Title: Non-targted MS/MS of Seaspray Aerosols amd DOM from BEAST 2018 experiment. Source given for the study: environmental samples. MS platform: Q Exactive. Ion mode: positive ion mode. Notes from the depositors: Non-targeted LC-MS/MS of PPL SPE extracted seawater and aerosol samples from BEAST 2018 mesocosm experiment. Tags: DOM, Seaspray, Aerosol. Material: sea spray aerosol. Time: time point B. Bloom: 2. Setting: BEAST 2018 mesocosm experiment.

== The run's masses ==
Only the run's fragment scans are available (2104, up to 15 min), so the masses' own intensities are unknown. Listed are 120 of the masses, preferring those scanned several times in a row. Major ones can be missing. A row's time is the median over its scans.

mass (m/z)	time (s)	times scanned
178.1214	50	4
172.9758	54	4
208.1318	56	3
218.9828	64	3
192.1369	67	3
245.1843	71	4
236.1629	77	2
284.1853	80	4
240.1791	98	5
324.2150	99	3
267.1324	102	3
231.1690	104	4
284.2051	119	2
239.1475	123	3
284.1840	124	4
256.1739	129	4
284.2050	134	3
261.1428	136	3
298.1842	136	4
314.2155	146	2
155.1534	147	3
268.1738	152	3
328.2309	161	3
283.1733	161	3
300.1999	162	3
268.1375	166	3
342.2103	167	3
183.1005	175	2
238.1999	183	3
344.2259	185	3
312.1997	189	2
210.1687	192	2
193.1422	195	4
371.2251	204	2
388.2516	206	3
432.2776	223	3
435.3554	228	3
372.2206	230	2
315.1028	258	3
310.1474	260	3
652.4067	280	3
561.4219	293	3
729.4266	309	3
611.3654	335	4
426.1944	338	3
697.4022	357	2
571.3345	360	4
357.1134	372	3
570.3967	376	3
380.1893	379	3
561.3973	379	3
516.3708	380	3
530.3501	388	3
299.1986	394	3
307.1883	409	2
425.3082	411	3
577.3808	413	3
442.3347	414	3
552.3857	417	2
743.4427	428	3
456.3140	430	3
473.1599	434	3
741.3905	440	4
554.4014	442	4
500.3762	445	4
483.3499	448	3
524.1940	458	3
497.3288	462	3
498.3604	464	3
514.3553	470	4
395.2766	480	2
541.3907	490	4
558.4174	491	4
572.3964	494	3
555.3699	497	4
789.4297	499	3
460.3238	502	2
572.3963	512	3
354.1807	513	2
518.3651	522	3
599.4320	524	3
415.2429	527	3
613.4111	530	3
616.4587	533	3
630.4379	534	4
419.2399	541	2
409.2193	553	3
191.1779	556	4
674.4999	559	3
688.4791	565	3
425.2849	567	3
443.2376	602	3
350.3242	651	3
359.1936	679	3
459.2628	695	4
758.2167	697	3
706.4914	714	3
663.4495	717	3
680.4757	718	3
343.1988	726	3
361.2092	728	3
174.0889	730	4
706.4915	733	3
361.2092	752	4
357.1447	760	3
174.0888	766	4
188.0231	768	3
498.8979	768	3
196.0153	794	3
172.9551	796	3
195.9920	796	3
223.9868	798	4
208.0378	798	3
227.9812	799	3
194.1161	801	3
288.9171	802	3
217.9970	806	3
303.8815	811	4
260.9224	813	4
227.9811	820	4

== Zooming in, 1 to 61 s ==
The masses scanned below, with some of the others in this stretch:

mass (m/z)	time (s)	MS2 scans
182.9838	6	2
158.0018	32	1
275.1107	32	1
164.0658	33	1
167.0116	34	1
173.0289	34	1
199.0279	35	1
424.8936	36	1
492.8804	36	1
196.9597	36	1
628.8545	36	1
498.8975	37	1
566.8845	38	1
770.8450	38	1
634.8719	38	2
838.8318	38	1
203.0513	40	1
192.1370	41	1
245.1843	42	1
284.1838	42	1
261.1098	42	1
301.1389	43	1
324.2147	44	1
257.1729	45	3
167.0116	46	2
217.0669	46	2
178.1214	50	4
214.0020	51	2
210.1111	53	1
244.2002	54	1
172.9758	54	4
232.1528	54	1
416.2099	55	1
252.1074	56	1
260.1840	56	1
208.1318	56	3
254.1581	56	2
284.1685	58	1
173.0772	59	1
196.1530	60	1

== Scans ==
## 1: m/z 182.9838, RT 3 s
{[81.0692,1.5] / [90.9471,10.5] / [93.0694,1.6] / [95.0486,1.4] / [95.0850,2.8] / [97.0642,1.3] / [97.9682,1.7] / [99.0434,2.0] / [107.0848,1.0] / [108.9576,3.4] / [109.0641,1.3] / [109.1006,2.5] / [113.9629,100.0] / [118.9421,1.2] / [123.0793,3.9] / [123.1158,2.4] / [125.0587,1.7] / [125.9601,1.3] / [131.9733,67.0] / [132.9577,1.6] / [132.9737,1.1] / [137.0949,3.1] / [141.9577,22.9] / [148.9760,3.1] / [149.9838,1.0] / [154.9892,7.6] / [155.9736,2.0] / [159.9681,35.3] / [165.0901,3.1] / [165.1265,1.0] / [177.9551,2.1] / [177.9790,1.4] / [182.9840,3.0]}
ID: Likely inorganic or metal-containing ion. This scan alone may not settle the call. Confidence 0.78.

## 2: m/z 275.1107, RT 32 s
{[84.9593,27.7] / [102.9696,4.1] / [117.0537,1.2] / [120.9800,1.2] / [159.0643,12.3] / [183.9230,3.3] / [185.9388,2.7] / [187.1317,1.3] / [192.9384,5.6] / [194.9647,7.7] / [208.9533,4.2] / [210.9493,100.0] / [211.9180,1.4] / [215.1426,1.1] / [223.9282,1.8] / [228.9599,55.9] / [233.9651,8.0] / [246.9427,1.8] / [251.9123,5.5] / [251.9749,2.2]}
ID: Best ion formula, uncertain: C12H19O7+. This scan alone may not settle the call. Some main peaks are unassigned, so the spectrum may be mixed.

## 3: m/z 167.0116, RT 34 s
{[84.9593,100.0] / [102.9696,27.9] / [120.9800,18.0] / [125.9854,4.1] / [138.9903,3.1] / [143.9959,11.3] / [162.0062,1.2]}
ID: Likely inorganic or metal-containing ion. Confidence 0.80.

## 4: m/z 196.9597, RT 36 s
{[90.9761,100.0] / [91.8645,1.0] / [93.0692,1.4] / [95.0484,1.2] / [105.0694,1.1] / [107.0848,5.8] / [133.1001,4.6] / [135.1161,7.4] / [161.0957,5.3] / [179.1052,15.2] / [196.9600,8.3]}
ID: Not annotated.

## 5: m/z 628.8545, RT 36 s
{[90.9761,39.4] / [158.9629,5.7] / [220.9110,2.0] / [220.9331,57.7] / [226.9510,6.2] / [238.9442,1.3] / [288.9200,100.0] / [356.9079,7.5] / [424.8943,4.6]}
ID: Likely inorganic or metal-containing ion. Confidence 0.80.

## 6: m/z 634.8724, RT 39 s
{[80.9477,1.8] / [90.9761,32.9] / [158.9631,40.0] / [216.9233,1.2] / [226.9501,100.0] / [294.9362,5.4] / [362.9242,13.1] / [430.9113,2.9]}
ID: Likely salt cluster ion. Confidence 0.80.

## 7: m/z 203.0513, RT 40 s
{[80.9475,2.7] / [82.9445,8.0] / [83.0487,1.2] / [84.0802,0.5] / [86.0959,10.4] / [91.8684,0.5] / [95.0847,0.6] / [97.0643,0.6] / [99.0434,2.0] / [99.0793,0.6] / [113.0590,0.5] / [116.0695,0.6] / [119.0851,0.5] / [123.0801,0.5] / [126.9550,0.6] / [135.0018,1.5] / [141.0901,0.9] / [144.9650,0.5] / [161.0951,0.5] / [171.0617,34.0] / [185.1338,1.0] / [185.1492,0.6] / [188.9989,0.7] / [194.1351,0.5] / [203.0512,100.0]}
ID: Not annotated.

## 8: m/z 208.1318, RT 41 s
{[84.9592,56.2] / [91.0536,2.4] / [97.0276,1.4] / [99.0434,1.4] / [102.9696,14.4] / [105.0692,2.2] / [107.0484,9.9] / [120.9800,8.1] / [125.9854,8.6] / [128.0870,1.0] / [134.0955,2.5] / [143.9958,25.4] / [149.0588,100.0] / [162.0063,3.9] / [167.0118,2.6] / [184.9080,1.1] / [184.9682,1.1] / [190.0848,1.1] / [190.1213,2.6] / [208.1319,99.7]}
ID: The ion is C12H18NO2+. This scan alone may not settle the call. Confidence 0.98.
Structure candidates for C12H17NO2 [M]+, most likely first:
0.11 Phenylalanine betaine, C[N+](C)(C)C(Cc1ccccc1)C(=O)[O-]
0.89 other
Fragment ions:
107.0484 C7H7O+
149.0588 C9H9O2+
208.1319 precursor

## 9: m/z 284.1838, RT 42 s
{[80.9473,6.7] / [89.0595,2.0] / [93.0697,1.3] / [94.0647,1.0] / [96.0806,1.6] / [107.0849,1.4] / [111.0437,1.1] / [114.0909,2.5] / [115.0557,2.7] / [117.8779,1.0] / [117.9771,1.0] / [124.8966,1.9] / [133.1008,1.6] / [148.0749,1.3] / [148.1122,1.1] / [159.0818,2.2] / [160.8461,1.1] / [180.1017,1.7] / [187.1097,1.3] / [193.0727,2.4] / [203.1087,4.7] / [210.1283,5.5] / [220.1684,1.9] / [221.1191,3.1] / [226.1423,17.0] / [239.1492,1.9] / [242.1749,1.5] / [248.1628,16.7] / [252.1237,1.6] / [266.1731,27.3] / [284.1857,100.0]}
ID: Losses from the precursor: H2O to 266.1731, 2 H2O to 248.1628. Candidate ion formulas, none certain: C15H26NO4+, score 0.93. The first would be C15H25NO4 as [M+H]+. If C15H26NO4+: assigned ions: 266.1731 C15H24NO3+, 248.1628 C15H22NO2+, 226.1423 C12H20NO3+, 220.1684 C14H22NO+, 187.1097 C13H15O+, 148.0749 C9H10NO+, 133.1008 C10H13+, 114.0909 C6H12NO+, 111.0437 C6H7O2+, 107.0849 C8H11+, 96.0806 C6H10N+, 93.0697 C7H9+.

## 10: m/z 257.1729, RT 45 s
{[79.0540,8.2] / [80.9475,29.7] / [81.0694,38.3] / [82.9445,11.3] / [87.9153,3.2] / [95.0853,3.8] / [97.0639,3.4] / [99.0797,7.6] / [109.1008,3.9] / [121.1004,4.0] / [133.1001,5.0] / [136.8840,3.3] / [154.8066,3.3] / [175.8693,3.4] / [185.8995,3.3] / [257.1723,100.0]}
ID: Best ion formula, uncertain: C14H25O4+. This spectrum alone may not be enough to confirm it. Confidence 0.72.
Fragment ions:
79.0540 C6H7+
81.0694 C6H9+
95.0853 C7H11+
97.0639 C6H9O+
99.0797 C6H11O+
109.1008 C8H13+
121.1004 C9H13+
133.1001 C10H13+
257.1723 precursor

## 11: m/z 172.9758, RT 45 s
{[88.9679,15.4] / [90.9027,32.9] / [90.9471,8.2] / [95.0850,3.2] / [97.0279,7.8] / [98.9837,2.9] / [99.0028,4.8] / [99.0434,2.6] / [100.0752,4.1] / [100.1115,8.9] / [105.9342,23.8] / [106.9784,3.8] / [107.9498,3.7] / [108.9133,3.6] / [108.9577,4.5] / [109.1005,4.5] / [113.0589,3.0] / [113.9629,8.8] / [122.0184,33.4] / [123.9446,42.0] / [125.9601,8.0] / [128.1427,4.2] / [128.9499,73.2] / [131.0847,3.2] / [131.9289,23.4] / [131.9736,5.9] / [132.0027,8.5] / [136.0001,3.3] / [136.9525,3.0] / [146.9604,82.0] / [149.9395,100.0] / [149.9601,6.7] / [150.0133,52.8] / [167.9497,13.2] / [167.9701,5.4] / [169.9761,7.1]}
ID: Likely inorganic or metal-containing ion. Confidence 0.80.

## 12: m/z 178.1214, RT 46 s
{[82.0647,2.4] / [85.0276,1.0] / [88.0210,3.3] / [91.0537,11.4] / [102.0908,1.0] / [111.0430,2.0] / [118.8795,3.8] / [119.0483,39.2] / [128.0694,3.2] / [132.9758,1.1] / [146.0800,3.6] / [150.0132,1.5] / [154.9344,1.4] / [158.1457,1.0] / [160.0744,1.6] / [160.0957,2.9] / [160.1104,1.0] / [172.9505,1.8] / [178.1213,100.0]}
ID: The ion is C11H16NO+. This scan alone may not settle the call. Confidence 0.96.
Fragment ions:
82.0647 C5H8N+
91.0537 C7H7+
119.0483 C8H7O+
178.1213 precursor

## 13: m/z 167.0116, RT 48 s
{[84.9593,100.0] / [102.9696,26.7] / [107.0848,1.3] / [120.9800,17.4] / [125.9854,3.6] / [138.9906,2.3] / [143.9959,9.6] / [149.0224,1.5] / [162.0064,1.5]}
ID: Likely inorganic or metal-containing ion. Confidence 0.80.

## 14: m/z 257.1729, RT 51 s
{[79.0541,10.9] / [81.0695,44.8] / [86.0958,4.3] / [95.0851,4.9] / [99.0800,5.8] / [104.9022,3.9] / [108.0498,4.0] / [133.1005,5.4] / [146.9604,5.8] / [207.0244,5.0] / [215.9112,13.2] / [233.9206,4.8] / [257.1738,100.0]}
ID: Best ion formula, uncertain: C14H25O4+. This spectrum alone may not be enough to confirm it. Confidence 0.67.
Fragment ions:
79.0541 C6H7+
81.0695 C6H9+
95.0851 C7H11+
99.0800 C6H11O+
133.1005 C10H13+
257.1738 precursor

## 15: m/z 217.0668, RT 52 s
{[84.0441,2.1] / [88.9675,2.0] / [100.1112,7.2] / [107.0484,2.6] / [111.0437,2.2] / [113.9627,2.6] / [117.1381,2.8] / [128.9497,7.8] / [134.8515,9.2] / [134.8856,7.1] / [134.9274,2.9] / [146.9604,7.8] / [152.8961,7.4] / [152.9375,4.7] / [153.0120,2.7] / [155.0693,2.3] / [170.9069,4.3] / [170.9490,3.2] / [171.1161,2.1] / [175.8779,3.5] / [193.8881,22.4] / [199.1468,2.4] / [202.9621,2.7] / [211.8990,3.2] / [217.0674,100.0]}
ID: Best ion formula, uncertain: C7H14NaO6+. This spectrum alone may not be enough to confirm it.

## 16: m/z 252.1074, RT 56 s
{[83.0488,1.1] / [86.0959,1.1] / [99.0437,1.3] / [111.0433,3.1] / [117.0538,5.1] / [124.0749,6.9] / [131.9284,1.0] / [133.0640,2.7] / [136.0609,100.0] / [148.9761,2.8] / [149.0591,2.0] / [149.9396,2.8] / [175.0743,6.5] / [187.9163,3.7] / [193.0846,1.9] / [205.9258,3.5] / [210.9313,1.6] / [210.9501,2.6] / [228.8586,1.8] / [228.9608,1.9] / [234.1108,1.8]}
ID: Tentatively Deoxyadenosine, Nc1ncnc2c1ncn2C1CC(O)C(CO)O1 (C10H13N5O3, [M+H]+). Confidence 0.54.
Structure candidates for C10H13N5O3 [M+H]+, most likely first:
0.54 Deoxyadenosine, Nc1ncnc2c1ncn2C1CC(O)C(CO)O1
0.05 5'-deoxyadenosine, CC1OC(n2cnc3c(N)ncnc32)C(O)C1O
0.41 other
Fragment ions:
117.0538 C5H9O3+
124.0749 C7H10NO+
136.0609 C5H6N5+

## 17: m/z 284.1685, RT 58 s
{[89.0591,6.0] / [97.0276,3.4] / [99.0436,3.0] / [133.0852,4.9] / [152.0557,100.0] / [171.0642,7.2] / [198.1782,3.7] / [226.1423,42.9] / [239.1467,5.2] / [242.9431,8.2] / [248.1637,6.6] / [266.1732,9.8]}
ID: Best ion formula, uncertain: C11H26NO7+. This spectrum alone may not be enough to confirm it.

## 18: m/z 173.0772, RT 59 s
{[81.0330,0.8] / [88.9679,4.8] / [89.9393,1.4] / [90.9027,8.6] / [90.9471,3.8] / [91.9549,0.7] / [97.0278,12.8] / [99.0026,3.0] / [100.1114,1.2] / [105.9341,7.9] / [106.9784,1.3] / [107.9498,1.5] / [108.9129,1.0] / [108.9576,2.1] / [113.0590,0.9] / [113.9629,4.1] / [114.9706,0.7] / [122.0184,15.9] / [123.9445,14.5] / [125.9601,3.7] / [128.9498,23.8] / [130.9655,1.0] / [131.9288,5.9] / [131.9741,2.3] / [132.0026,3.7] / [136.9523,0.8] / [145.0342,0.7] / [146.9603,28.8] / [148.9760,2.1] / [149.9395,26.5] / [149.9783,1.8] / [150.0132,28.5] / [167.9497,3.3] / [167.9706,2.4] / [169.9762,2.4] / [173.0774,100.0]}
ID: Best ion formula, uncertain: C6H14NaO4+. This ion alone may not settle the call. Some main peaks are unassigned, so the spectrum may be mixed.

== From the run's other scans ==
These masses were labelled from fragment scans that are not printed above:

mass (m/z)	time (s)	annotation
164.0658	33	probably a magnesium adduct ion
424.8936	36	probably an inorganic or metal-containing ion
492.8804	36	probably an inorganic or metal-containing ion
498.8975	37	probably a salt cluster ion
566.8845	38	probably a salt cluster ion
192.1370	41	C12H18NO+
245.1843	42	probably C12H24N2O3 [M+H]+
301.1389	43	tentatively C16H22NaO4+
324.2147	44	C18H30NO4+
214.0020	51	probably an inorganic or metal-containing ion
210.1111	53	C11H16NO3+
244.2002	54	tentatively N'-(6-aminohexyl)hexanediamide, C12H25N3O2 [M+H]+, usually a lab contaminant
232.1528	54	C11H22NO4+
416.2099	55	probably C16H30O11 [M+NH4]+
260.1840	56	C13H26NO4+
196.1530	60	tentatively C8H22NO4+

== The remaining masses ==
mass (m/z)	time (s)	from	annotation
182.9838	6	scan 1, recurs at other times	probably an inorganic or metal-containing ion (perhaps background, or a peak's tail)
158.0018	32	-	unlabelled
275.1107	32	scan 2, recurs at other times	tentatively C12H19O7+ (the spectrum may be mixed) (perhaps background, or a peak's tail)
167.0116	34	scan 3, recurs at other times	probably an inorganic or metal-containing ion (perhaps background, or a peak's tail)
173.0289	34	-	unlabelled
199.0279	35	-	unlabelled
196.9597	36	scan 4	unlabelled
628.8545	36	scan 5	probably an inorganic or metal-containing ion
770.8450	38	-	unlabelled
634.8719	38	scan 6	probably a salt cluster ion
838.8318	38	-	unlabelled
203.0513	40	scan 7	unlabelled
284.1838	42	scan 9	unlabelled
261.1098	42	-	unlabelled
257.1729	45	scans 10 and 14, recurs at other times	tentatively C14H25O4+ (perhaps background, or a peak's tail)
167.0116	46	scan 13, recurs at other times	probably an inorganic or metal-containing ion (perhaps background, or a peak's tail)
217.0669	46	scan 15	tentatively C7H14NaO6+
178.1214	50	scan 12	probably C11H16NO+
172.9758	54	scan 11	probably an inorganic or metal-containing ion
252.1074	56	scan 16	tentatively Deoxyadenosine, C10H13N5O3 [M+H]+
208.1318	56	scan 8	probably C12H18NO2+
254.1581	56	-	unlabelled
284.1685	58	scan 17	tentatively C11H26NO7+
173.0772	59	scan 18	tentatively C6H14NaO4+ (the spectrum may be mixed)